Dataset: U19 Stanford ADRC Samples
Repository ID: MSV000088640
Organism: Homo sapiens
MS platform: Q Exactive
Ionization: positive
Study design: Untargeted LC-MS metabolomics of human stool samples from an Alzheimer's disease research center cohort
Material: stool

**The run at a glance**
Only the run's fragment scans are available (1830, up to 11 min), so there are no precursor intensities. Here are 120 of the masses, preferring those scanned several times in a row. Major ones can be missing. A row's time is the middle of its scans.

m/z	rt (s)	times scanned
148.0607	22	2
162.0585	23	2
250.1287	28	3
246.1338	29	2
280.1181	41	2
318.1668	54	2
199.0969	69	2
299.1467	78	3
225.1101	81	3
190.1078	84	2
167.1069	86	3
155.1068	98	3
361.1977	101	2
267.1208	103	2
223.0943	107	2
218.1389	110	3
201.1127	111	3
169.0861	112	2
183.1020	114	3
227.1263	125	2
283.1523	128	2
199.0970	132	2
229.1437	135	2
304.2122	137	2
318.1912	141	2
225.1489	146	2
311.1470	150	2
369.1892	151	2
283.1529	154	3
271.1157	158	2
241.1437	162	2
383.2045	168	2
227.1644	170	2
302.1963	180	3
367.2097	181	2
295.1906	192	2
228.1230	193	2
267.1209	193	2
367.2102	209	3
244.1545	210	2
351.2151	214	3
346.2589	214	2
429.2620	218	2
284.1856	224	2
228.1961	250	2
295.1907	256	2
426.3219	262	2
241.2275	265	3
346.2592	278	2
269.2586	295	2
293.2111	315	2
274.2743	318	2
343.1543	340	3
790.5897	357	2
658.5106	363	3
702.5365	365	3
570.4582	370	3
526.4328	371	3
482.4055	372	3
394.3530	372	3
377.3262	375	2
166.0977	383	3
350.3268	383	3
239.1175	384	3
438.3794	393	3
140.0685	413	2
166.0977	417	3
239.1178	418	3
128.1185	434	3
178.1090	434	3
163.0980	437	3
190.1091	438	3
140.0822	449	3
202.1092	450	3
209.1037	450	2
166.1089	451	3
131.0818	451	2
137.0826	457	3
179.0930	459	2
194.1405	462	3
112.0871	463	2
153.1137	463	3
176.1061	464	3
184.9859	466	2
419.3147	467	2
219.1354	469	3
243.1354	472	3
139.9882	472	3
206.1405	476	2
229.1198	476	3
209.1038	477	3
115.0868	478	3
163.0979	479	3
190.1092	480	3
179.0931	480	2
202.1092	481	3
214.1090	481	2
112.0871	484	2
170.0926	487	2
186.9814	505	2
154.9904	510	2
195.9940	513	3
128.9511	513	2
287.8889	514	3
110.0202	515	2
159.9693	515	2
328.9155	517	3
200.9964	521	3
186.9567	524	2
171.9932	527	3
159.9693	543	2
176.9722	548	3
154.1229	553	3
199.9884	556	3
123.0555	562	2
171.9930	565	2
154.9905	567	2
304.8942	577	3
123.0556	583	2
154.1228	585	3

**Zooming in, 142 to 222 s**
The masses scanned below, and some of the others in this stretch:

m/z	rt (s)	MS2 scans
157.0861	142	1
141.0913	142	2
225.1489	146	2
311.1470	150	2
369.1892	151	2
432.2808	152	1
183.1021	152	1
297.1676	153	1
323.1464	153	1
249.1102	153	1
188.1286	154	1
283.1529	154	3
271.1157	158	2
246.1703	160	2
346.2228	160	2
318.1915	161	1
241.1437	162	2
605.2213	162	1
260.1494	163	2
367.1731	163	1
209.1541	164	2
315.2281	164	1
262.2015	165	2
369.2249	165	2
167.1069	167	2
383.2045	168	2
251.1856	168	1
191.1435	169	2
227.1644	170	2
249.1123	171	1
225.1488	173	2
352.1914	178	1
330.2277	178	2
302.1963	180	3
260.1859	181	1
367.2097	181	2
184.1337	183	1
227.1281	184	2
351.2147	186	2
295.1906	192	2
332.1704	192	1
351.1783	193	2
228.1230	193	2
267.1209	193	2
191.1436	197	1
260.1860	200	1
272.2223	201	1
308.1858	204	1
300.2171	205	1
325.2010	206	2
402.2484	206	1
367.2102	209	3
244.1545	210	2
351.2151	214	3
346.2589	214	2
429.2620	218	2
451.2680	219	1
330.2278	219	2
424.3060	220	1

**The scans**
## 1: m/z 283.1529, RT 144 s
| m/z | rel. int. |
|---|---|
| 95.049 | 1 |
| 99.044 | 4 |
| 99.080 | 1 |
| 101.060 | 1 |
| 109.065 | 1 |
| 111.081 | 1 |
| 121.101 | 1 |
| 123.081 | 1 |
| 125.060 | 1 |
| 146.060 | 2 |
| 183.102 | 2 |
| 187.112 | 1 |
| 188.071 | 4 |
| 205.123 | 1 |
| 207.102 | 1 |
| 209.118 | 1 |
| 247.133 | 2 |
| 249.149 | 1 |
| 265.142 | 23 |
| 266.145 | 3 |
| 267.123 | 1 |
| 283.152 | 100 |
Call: Likely formula C13H24O5 ([M+Na]+, ion C13H24NaO5+).
Annotated peaks: 95.049 = C6H7O+; 99.044 = C5H7O2+ (C8H17NaO3 lost); 99.080 = C6H11O+ (C7H13NaO4 lost); 101.060 = C5H9O2+ (C8H15NaO3 lost); 109.065 = C7H9O+; 111.081 = C7H11O+ (C6H13NaO4 lost); 121.101 = C9H13+; 123.081 = C8H11O+; 125.060 = C7H9O2+; 183.102 = C10H15O3+; 187.112 = C13H15O+; 205.123 = C13H17O2+; 209.118 = C12H17O3+; 265.142 = C13H22NaO4+ (H2O lost); 283.152 = precursor

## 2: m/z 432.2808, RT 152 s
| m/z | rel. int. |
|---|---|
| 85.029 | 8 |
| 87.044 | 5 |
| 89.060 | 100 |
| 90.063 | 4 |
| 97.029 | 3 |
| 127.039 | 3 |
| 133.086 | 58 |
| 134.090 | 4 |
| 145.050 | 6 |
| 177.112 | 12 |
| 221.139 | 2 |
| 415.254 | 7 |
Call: Likely Nonaethylene glycol, OCCOCCOCCOCCOCCOCCOCCOCCOCCO (C18H38O10, [M+NH4]+). Likely class: Organooxygen compounds.
Annotated peaks: 85.029 = C4H5O2+; 87.044 = C4H7O2+; 89.060 = C4H9O2+ (piece *CCOCCO); 133.086 = C6H13O3+ (piece *CCOCCOCCO); 145.050 = C6H9O4+; 177.112 = C8H17O4+ (piece *CCOCCOCCOCCO); 415.254 = C18H39O10+ (NH3 lost)
Ranked candidates for C18H38O10 [M+NH4]+: Nonaethylene glycol, OCCOCCOCCOCCOCCOCCOCCOCCOCCO 0.87; none of these 0.13

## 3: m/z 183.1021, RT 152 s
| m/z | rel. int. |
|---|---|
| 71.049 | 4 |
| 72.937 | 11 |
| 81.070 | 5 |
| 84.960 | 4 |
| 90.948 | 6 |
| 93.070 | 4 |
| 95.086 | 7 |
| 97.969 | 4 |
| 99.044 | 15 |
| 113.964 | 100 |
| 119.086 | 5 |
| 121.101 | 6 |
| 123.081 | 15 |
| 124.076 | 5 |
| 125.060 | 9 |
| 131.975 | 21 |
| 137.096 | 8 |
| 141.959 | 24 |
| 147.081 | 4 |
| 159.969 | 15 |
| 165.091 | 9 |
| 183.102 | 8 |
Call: Ion formula C10H15O3+; adduct and structure open. May be an in-source fragment. Some main peaks are unassigned, so the spectrum may be mixed.

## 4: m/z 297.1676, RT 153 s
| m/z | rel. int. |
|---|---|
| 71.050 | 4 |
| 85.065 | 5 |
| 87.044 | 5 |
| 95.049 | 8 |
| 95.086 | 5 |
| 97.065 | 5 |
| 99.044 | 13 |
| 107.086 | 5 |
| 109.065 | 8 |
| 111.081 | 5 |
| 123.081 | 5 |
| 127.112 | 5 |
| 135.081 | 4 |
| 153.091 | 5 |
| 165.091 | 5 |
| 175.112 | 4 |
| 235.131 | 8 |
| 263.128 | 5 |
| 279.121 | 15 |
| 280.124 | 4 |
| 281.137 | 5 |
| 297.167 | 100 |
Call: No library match. No formula scored well. Low-mass fragments fit 127.112 C8H15O+, 111.081 C7H11O+, 107.086 C8H11+, 99.044 C5H7O2+, 97.065 C6H9O+, 95.086 C7H11+, 95.049 C6H7O+, 87.044 C4H7O2+, 85.065 C5H9O+, 71.050 C4H7O+.

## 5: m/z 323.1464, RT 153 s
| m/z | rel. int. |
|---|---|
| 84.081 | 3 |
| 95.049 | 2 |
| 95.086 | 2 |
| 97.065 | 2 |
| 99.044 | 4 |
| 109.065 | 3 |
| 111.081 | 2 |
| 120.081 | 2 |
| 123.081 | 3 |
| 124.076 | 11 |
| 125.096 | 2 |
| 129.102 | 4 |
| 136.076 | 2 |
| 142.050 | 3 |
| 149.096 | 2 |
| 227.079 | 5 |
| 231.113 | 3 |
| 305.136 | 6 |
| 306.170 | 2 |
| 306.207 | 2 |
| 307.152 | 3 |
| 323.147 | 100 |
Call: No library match. No formula scored well. Neutral losses: H2O to 305.136. Low-mass fragments fit 149.096 C10H13O+, 142.050 C6H8NO3+, 136.076 C8H10NO+, 129.102 C6H13N2O+, 125.096 C8H13O+, 124.076 C7H10NO+, 123.081 C8H11O+, 120.081 C8H10N+, 111.081 C7H11O+, 109.065 C7H9O+, 99.044 C5H7O2+, 97.065 C6H9O+, 95.086 C7H11+, 95.049 C6H7O+, 84.081 C5H10N+. Often a marker: 120.081 (phenylalanine immonium), 84.081 (lysine or pipecolate immonium); isomers are possible.

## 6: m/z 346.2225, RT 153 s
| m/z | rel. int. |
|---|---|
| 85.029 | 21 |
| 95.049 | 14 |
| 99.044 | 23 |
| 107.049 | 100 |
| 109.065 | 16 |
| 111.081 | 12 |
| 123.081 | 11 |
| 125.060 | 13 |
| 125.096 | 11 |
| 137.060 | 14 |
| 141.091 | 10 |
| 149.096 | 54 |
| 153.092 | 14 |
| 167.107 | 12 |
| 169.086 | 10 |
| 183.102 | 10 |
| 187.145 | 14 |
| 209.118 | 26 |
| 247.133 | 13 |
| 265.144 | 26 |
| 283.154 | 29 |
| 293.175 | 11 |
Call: Best ion formula, uncertain: C17H32NO6+. This scan alone may not settle the call.
Annotated peaks: 85.029 = C4H5O2+; 95.049 = C6H7O+; 99.044 = C5H7O2+; 107.049 = C7H7O+; 109.065 = C7H9O+; 111.081 = C7H11O+; 123.081 = C8H11O+; 125.060 = C7H9O2+; 125.096 = C8H13O+; 137.060 = C8H9O2+; 141.091 = C8H13O2+; 149.096 = C10H13O+; 153.092 = C9H13O2+ (C8H19NO4 lost); 167.107 = C10H15O2+ (C7H17NO4 lost); 169.086 = C9H13O3+ (C8H19NO3 lost); 183.102 = C10H15O3+ (C7H17NO3 lost); 247.133 = C15H19O3+; 265.144 = C15H21O4+; 283.154 = C15H23O5+; 293.175 = C17H25O4+ (2 H2O + NH3 lost)

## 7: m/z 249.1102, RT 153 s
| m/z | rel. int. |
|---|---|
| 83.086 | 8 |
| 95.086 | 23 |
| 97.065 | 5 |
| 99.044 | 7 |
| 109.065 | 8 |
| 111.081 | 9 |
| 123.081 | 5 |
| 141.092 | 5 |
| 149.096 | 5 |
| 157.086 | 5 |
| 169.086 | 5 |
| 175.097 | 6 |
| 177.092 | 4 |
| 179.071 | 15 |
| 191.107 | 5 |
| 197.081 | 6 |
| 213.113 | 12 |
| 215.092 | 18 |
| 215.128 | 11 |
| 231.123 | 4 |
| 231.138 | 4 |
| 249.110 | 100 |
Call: Ion formula C12H18NaO4+; adduct and structure open. This ion alone may not settle the call.
Annotated peaks: 83.086 = C6H11+ (C6H7NaO4 lost); 95.086 = C7H11+ (C5H7NaO4 lost); 97.065 = C6H9O+ (C6H9NaO3 lost); 99.044 = C5H7O2+ (C7H11NaO2 lost); 109.065 = C7H9O+ (C5H9NaO3 lost); 111.081 = C7H11O+ (C5H7NaO3 lost); 123.081 = C8H11O+ (C4H7NaO3 lost); 141.092 = C8H13O2+ (C4H5NaO2 lost); 149.096 = C10H13O+ (C2H5NaO3 lost); 157.086 = C8H13O3+ (C4H5NaO lost); 169.086 = C9H13O3+ (C3H5NaO lost); 175.097 = C8H15O4+ (C4H3Na lost); 177.092 = C11H13O2+; 179.071 = C10H11O3+; 191.107 = C12H15O2+; 197.081 = C10H13O4+ (C2H5Na lost); 213.113 = C11H17O4+ (CHNa lost); 249.110 = precursor

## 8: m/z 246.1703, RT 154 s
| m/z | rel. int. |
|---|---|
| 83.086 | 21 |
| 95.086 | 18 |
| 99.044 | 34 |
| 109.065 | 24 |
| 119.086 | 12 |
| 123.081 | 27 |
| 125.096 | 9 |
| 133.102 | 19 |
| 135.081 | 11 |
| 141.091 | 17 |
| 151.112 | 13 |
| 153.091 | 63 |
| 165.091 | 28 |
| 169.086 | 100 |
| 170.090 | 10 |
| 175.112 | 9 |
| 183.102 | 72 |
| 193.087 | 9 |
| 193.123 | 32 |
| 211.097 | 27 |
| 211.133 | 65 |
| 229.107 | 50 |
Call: Likely formula C12H20O4 ([M+NH4]+, ion C12H24NO4+).
Annotated peaks: 83.086 = C6H11+ (C6H13NO4 lost); 95.086 = C7H11+ (C5H13NO4 lost); 99.044 = C5H7O2+ (C7H17NO2 lost); 109.065 = C7H9O+; 119.086 = C9H11+; 123.081 = C8H11O+; 125.096 = C8H13O+ (C4H11NO3 lost); 133.102 = C10H13+; 135.081 = C9H11O+; 141.091 = C8H13O2+ (C4H11NO2 lost); 151.112 = C10H15O+; 153.091 = C9H13O2+; 165.091 = C10H13O2+; 169.086 = C9H13O3+; 175.112 = C12H15O+; 183.102 = C10H15O3+; 193.123 = C12H17O2+ (2 H2O + NH3 lost); 211.133 = C12H19O3+ (H2O + NH3 lost)

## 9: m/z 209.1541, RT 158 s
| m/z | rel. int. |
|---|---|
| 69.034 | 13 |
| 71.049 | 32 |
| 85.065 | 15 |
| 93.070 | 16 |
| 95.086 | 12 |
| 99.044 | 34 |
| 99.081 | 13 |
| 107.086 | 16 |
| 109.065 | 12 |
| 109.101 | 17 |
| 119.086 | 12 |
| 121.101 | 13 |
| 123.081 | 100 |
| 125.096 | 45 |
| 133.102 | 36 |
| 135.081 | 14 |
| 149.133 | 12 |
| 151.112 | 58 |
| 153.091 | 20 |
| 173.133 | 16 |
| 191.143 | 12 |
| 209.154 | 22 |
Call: Ion formula C13H21O2+; adduct and structure open.
Annotated peaks: 69.034 = C4H5O+ (C9H16O lost); 71.049 = C4H7O+ (C9H14O lost); 85.065 = C5H9O+ (C8H12O lost); 93.070 = C7H9+ (C6H12O2 lost); 95.086 = C7H11+ (C6H10O2 lost); 99.044 = C5H7O2+ (C8H14 lost); 99.081 = C6H11O+ (C7H10O lost); 107.086 = C8H11+ (C5H10O2 lost); 109.065 = C7H9O+ (C6H12O lost); 109.101 = C8H13+ (C5H8O2 lost); 119.086 = C9H11+ (C4H10O2 lost); 121.101 = C9H13+ (C4H8O2 lost); 123.081 = C8H11O+ (C5H10O lost); 125.096 = C8H13O+ (C5H8O lost); 133.102 = C10H13+ (C3H8O2 lost); 135.081 = C9H11O+ (C4H10O lost); 149.133 = C11H17+ (C2H4O2 lost); 151.112 = C10H15O+ (C3H6O lost); 153.091 = C9H13O2+ (C4H8 lost); 173.133 = C13H17+ (2 H2O lost); 191.143 = C13H19O+ (H2O lost); 209.154 = precursor

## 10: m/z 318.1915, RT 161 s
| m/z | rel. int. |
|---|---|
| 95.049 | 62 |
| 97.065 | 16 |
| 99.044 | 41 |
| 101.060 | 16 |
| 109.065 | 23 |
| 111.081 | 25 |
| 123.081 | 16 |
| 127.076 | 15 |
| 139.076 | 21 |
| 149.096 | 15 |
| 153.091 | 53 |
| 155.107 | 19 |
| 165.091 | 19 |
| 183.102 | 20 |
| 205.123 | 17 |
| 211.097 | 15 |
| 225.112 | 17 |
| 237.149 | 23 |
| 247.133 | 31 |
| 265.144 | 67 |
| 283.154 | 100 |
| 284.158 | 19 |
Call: Likely formula C15H24O6 ([M+NH4]+, ion C15H28NO6+).
Annotated peaks: 95.049 = C6H7O+; 97.065 = C6H9O+; 99.044 = C5H7O2+; 101.060 = C5H9O2+; 109.065 = C7H9O+; 111.081 = C7H11O+; 123.081 = C8H11O+ (C7H17NO5 lost); 127.076 = C7H11O2+ (C8H17NO4 lost); 139.076 = C8H11O2+ (C7H17NO4 lost); 149.096 = C10H13O+; 153.091 = C9H13O2+ (C6H15NO4 lost); 155.107 = C9H15O2+ (C6H13NO4 lost); 165.091 = C10H13O2+; 183.102 = C10H15O3+ (C5H13NO3 lost); 205.123 = C13H17O2+; 225.112 = C12H17O4+; 237.149 = C14H21O3+; 247.133 = C15H19O3+; 265.144 = C15H21O4+ (2 H2O + NH3 lost); 283.154 = C15H23O5+ (H2O + NH3 lost)

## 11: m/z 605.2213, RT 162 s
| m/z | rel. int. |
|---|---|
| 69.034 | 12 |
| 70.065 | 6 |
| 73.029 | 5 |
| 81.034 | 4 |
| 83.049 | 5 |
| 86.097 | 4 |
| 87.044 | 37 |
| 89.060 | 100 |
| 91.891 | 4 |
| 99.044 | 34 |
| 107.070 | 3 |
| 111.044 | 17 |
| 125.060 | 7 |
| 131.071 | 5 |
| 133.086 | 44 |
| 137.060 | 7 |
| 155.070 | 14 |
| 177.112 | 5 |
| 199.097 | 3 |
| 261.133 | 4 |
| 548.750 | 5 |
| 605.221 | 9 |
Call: Tentatively Lyoniresinol 9'-glucoside, COc1cc(C2c3c(cc(OC)c(O)c3OC)CC(CO)C2COC2OC(CO)C(O)C(O)C2O)cc(OC)c1O or a related isomer (C28H38O13, [M+Na]+). Likely class: Lignan glycosides. This ion alone may not settle the call.
Annotated peaks: 69.034 = C4H5O+; 73.029 = C3H5O2+; 81.034 = C5H5O+; 83.049 = C5H7O+; 87.044 = C4H7O2+; 89.060 = C4H9O2+; 99.044 = C5H7O2+; 111.044 = C6H7O2+; 125.060 = C7H9O2+; 131.071 = C6H11O3+; 133.086 = C6H13O3+; 137.060 = C8H9O2+; 155.070 = C8H11O3+; 177.112 = C8H17O4+; 261.133 = C12H21O6+; 605.221 = precursor

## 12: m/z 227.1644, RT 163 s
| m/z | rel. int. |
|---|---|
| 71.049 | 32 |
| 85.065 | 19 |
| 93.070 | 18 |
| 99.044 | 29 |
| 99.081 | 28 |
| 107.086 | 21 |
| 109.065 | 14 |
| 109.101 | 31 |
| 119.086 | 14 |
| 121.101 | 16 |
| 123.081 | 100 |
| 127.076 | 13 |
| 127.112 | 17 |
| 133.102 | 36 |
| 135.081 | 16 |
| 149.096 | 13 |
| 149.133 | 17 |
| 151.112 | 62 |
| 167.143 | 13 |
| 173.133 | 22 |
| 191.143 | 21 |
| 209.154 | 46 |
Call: Ion formula C13H23O3+; adduct and structure open.
Annotated peaks: 71.049 = C4H7O+ (C9H16O2 lost); 85.065 = C5H9O+ (C8H14O2 lost); 93.070 = C7H9+ (C6H14O3 lost); 99.044 = C5H7O2+ (C8H16O lost); 99.081 = C6H11O+ (C7H12O2 lost); 107.086 = C8H11+ (C5H12O3 lost); 109.065 = C7H9O+ (C6H14O2 lost); 109.101 = C8H13+ (C5H10O3 lost); 119.086 = C9H11+; 121.101 = C9H13+ (C4H10O3 lost); 123.081 = C8H11O+ (C5H12O2 lost); 127.076 = C7H11O2+ (C6H12O lost); 127.112 = C8H15O+ (C5H8O2 lost); 133.102 = C10H13+; 149.096 = C10H13O+; 149.133 = C11H17+ (C2H6O3 lost); 151.112 = C10H15O+ (C3H8O2 lost); 167.143 = C11H19O+ (C2H4O2 lost); 173.133 = C13H17+ (3 H2O lost); 191.143 = C13H19O+ (2 H2O lost); 209.154 = C13H21O2+ (H2O lost)

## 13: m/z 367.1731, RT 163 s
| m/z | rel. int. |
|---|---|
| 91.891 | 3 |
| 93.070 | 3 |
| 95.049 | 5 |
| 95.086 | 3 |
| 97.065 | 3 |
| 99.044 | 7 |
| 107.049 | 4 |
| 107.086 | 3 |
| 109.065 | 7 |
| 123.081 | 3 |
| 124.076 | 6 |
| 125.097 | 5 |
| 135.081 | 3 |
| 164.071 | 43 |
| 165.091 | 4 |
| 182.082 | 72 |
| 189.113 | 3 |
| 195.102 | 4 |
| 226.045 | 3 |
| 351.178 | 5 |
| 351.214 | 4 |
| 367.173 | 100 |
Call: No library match. No formula scored well. Low-mass fragments fit 165.091 C10H13O2+, 125.097 C8H13O+, 124.076 C7H10NO+, 109.065 C7H9O+, 107.049 C7H7O+, 99.044 C5H7O2+, 95.049 C6H7O+.

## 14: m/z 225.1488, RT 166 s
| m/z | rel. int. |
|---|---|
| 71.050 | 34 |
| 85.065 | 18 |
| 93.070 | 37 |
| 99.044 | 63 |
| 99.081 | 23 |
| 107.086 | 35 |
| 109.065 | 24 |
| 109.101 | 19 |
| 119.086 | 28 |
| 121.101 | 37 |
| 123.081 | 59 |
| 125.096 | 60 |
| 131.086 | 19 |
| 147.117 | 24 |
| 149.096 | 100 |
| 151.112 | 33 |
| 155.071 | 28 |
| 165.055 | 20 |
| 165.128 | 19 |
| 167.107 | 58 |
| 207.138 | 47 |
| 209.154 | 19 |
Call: Ion formula C13H21O3+; adduct and structure open.
Annotated peaks: 71.050 = C4H7O+ (C9H14O2 lost); 85.065 = C5H9O+ (C8H12O2 lost); 93.070 = C7H9+ (C6H12O3 lost); 99.044 = C5H7O2+ (C8H14O lost); 99.081 = C6H11O+ (C7H10O2 lost); 107.086 = C8H11+ (C5H10O3 lost); 109.065 = C7H9O+ (C6H12O2 lost); 109.101 = C8H13+ (C5H8O3 lost); 119.086 = C9H11+ (C4H10O3 lost); 121.101 = C9H13+ (C4H8O3 lost); 123.081 = C8H11O+ (C5H10O2 lost); 125.096 = C8H13O+ (C5H8O2 lost); 131.086 = C10H11+; 147.117 = C11H15+ (C2H6O3 lost); 149.096 = C10H13O+ (C3H8O2 lost); 151.112 = C10H15O+ (C3H6O2 lost); 155.071 = C8H11O3+ (C5H10 lost); 165.128 = C11H17O+ (C2H4O2 lost); 167.107 = C10H15O2+ (C3H6O lost); 207.138 = C13H19O2+ (H2O lost)

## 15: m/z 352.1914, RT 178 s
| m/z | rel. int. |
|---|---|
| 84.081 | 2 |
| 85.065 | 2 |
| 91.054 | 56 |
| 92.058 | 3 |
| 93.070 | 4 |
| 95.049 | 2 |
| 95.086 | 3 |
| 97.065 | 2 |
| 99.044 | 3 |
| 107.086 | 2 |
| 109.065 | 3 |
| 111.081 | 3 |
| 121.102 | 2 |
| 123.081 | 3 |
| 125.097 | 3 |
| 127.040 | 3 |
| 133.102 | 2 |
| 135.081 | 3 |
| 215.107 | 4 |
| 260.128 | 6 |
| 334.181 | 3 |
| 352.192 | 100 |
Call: Best ion formula, uncertain: C22H26NO3+. This scan alone may not settle the call.
Annotated peaks: 91.054 = C7H7+; 93.070 = C7H9+; 95.086 = C7H11+; 97.065 = C6H9O+; 99.044 = C5H7O2+; 109.065 = C7H9O+; 111.081 = C7H11O+; 121.102 = C9H13+; 123.081 = C8H11O+; 125.097 = C8H13O+; 127.040 = C6H7O3+; 135.081 = C9H11O+; 215.107 = C14H15O2+ (C8H11NO lost); 260.128 = C15H18NO3+ (C7H8 lost); 334.181 = C22H24NO2+ (H2O lost); 352.192 = precursor

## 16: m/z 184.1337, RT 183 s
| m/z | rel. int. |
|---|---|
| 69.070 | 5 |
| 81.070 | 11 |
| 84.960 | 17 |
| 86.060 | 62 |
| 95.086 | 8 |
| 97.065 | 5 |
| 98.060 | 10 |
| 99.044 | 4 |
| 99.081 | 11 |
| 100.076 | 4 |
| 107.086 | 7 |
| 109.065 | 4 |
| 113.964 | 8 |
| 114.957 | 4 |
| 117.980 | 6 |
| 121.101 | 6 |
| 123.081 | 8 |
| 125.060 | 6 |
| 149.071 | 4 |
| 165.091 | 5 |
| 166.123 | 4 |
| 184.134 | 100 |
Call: Likely formula C10H17NO2 ([M+H]+, ion C10H18NO2+).
Annotated peaks: 69.070 = C5H9+ (C5H9NO2 lost); 81.070 = C6H9+ (C4H9NO2 lost); 86.060 = C4H8NO+ (C6H10O lost); 95.086 = C7H11+ (C3H7NO2 lost); 97.065 = C6H9O+ (C4H9NO lost); 98.060 = C5H8NO+ (C5H10O lost); 99.044 = C5H7O2+ (C5H11N lost); 99.081 = C6H11O+ (C4H7NO lost); 100.076 = C5H10NO+ (C5H8O lost); 107.086 = C8H11+ (C2H7NO2 lost); 109.065 = C7H9O+ (C3H9NO lost); 121.101 = C9H13+ (CH5NO2 lost); 123.081 = C8H11O+ (C2H7NO lost); 125.060 = C7H9O2+ (C3H9N lost); 166.123 = C10H16NO+ (H2O lost); 184.134 = precursor

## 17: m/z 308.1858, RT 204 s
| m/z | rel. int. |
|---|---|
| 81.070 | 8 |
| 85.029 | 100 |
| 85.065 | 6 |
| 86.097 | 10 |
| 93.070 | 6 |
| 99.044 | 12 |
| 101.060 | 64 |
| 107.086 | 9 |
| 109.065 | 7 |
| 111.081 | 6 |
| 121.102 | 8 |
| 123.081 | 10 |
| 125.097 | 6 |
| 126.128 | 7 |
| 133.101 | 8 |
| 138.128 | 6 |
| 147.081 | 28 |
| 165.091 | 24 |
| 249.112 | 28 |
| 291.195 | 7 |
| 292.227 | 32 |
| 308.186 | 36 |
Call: Likely formula C17H25NO4 ([M+H]+, ion C17H26NO4+).
Annotated peaks: 81.070 = C6H9+; 85.029 = C4H5O2+; 85.065 = C5H9O+; 86.097 = C5H12N+; 93.070 = C7H9+; 99.044 = C5H7O2+; 101.060 = C5H9O2+; 107.086 = C8H11+; 109.065 = C7H9O+ (C10H17NO3 lost); 111.081 = C7H11O+ (C10H15NO3 lost); 121.102 = C9H13+ (C8H13NO4 lost); 123.081 = C8H11O+ (C9H15NO3 lost); 125.097 = C8H13O+ (C9H13NO3 lost); 126.128 = C8H16N+ (C9H10O4 lost); 133.101 = C10H13+ (C7H13NO4 lost); 138.128 = C9H16N+ (C8H10O4 lost); 147.081 = C10H11O+ (C7H15NO3 lost); 165.091 = C10H13O2+ (C7H13NO2 lost); 249.112 = C14H17O4+ (C3H9N lost); 308.186 = precursor

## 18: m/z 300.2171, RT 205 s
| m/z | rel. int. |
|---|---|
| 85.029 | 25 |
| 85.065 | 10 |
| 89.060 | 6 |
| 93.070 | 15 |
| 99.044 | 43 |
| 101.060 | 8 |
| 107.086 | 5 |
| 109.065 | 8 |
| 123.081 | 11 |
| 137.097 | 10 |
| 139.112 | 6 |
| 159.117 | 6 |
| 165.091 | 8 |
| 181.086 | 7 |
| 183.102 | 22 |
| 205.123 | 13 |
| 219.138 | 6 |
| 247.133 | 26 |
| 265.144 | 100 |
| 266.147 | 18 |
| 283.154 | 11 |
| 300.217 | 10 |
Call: Ion formula C16H30NO4+; adduct and structure open. Some main peaks are unassigned, so the spectrum may be mixed.

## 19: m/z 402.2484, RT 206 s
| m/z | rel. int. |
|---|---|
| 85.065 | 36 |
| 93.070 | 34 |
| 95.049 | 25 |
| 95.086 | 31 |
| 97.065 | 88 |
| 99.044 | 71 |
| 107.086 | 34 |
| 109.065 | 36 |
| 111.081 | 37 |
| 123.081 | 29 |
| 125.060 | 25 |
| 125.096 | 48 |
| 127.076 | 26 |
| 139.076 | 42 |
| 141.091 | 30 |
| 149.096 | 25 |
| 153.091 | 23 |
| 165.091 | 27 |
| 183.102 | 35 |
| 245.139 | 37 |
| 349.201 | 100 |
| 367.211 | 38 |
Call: Likely formula C20H32O7 ([M+NH4]+, ion C20H36NO7+).
Annotated peaks: 85.065 = C5H9O+; 93.070 = C7H9+; 95.049 = C6H7O+; 95.086 = C7H11+; 97.065 = C6H9O+; 99.044 = C5H7O2+; 107.086 = C8H11+; 109.065 = C7H9O+; 111.081 = C7H11O+; 123.081 = C8H11O+; 125.060 = C7H9O2+; 125.096 = C8H13O+; 127.076 = C7H11O2+; 139.076 = C8H11O2+; 141.091 = C8H13O2+; 149.096 = C10H13O+; 153.091 = C9H13O2+; 165.091 = C10H13O2+; 183.102 = C10H15O3+; 245.139 = C12H21O5+ (C8H15NO2 lost); 349.201 = C20H29O5+ (2 H2O + NH3 lost)

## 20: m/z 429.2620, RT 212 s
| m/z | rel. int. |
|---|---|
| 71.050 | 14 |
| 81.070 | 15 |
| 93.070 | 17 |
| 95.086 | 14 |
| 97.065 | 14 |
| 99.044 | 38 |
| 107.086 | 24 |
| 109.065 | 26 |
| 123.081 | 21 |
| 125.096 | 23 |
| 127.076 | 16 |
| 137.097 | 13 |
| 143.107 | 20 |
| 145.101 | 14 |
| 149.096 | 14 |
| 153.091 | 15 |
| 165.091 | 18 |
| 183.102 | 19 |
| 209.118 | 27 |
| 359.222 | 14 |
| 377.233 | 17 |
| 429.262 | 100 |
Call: Best ion formula, uncertain: C24H38NaO5+.
Annotated peaks: 71.050 = C4H7O+; 81.070 = C6H9+; 93.070 = C7H9+; 95.086 = C7H11+; 97.065 = C6H9O+; 99.044 = C5H7O2+; 107.086 = C8H11+; 109.065 = C7H9O+; 123.081 = C8H11O+; 125.096 = C8H13O+; 127.076 = C7H11O2+; 137.097 = C9H13O+; 143.107 = C8H15O2+; 145.101 = C11H13+; 149.096 = C10H13O+; 153.091 = C9H13O2+; 165.091 = C10H13O2+; 183.102 = C10H15O3+; 209.118 = C12H17O3+; 359.222 = C22H31O4+; 377.233 = C22H33O5+ (C2H5Na lost); 429.262 = precursor

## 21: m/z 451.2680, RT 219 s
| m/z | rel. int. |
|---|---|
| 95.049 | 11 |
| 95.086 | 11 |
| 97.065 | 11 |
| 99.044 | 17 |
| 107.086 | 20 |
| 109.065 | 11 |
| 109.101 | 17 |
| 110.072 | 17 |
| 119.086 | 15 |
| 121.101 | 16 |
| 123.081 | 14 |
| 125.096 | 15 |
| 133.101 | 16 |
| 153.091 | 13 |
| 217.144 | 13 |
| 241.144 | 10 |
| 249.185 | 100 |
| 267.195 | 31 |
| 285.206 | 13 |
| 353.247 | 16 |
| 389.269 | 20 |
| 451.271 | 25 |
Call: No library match. No formula scored well. Low-mass fragments fit 153.091 C9H13O2+, 133.101 C10H13+, 125.096 C8H13O+, 123.081 C8H11O+, 121.101 C9H13+, 119.086 C9H11+, 110.072 C5H8N3+, 109.101 C8H13+, 109.065 C7H9O+, 107.086 C8H11+, 99.044 C5H7O2+, 97.065 C6H9O+, 95.086 C7H11+, 95.049 C6H7O+. Often a marker: 110.072 (histidine immonium); isomers are possible.

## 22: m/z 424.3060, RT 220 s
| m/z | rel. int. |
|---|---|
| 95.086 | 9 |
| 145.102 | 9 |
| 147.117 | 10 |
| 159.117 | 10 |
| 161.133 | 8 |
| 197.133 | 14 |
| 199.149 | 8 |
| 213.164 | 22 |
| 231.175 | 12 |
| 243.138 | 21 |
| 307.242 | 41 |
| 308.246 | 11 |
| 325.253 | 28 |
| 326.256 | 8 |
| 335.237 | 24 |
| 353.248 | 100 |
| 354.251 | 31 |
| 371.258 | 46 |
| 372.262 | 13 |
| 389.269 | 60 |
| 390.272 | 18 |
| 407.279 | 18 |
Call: Likely 3-alpha-7-beta-12-keto, CC(CCC(=O)O)C1CCC2C3C(O)CC4CC(O)CCC4(C)C3CC(=O)C12C (C24H38O5, [M+NH4]+). Likely class: Steroids and steroid derivatives.
Annotated peaks: 95.086 = C7H11+; 145.102 = C11H13+; 147.117 = C11H15+; 159.117 = C12H15+; 161.133 = C12H17+; 197.133 = C15H17+; 199.149 = C15H19+; 213.164 = C16H21+; 231.175 = C16H23O+ (C8H19NO4 lost); 307.242 = C23H31+; 325.253 = C23H33O+; 335.237 = C24H31O+; 353.248 = C24H33O2+; 371.258 = C24H35O3+ (2 H2O + NH3 lost); 389.269 = C24H37O4+ (H2O + NH3 lost); 407.279 = C24H39O5+ (NH3 lost)
Ranked candidates for C24H38O5 [M+NH4]+: 3-alpha-7-beta-12-keto, CC(CCC(=O)O)C1CCC2C3C(O)CC4CC(O)CCC4(C)C3CC(=O)C12C 0.79; none of these 0.21

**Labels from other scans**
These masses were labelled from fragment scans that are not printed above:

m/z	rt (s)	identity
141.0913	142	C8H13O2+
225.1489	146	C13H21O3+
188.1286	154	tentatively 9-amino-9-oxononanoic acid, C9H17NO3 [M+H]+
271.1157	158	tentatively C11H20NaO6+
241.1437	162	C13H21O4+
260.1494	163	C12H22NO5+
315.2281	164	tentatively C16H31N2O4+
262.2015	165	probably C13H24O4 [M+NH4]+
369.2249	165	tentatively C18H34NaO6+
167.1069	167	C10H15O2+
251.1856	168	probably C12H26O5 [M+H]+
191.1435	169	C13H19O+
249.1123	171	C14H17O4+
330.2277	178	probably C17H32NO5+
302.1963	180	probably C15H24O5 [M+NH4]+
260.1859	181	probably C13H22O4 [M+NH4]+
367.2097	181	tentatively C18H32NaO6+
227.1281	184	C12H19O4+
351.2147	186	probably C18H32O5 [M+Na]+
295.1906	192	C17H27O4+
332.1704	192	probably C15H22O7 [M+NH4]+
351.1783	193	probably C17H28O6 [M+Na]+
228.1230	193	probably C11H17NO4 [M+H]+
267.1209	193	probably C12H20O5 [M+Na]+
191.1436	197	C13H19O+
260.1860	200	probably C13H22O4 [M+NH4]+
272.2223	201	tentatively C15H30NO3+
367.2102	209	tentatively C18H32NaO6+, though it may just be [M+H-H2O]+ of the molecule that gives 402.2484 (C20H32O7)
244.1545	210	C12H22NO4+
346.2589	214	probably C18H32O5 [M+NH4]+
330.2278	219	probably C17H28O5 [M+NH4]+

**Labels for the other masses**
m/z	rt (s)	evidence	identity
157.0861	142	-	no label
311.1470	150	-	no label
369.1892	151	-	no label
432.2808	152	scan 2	likely Nonaethylene glycol, C18H38O10 [M+NH4]+, usually a lab contaminant
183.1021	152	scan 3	probably C10H15O3+ (the spectrum may be mixed)
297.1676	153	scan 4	no label
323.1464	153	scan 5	no label
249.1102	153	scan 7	probably C12H18NaO4+
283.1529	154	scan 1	probably C13H24O5 [M+Na]+
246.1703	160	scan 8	probably C12H20O4 [M+NH4]+
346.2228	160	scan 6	tentatively C17H32NO6+
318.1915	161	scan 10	probably C15H24O6 [M+NH4]+
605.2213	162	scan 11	tentatively Lyoniresinol 9'-glucoside or an isomer, C28H38O13 [M+Na]+
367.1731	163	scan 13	no label
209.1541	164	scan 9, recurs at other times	C13H21O2+ (perhaps background, or a peak's tail)
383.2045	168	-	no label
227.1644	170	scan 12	C13H23O3+
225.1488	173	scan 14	C13H21O3+
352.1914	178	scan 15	tentatively C22H26NO3+
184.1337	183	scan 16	probably C10H17NO2 [M+H]+
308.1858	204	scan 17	probably C17H25NO4 [M+H]+
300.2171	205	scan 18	probably C16H30NO4+ (the spectrum may be mixed)
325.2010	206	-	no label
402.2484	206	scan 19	probably C20H32O7 [M+NH4]+
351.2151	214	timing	probably [M+Na]+ of the molecule that gives 346.2589 (C18H32O5)
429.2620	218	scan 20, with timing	probably [M+Na]+ of the molecule that gives 424.3060 (likely 3-alpha-7-beta-12-keto)
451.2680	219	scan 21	no label
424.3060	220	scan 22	likely 3-alpha-7-beta-12-keto, C24H38O5 [M+NH4]+

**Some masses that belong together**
- At 214 s, 2 masses probably come from one molecule, C18H32O5: 346.2589 [M+NH4]+ and 351.2151 [M+Na]+.
- At 220 s, 2 masses probably come from one molecule, likely 3-alpha-7-beta-12-keto (C24H38O5): 424.3060 [M+NH4]+ and 429.2620 [M+Na]+.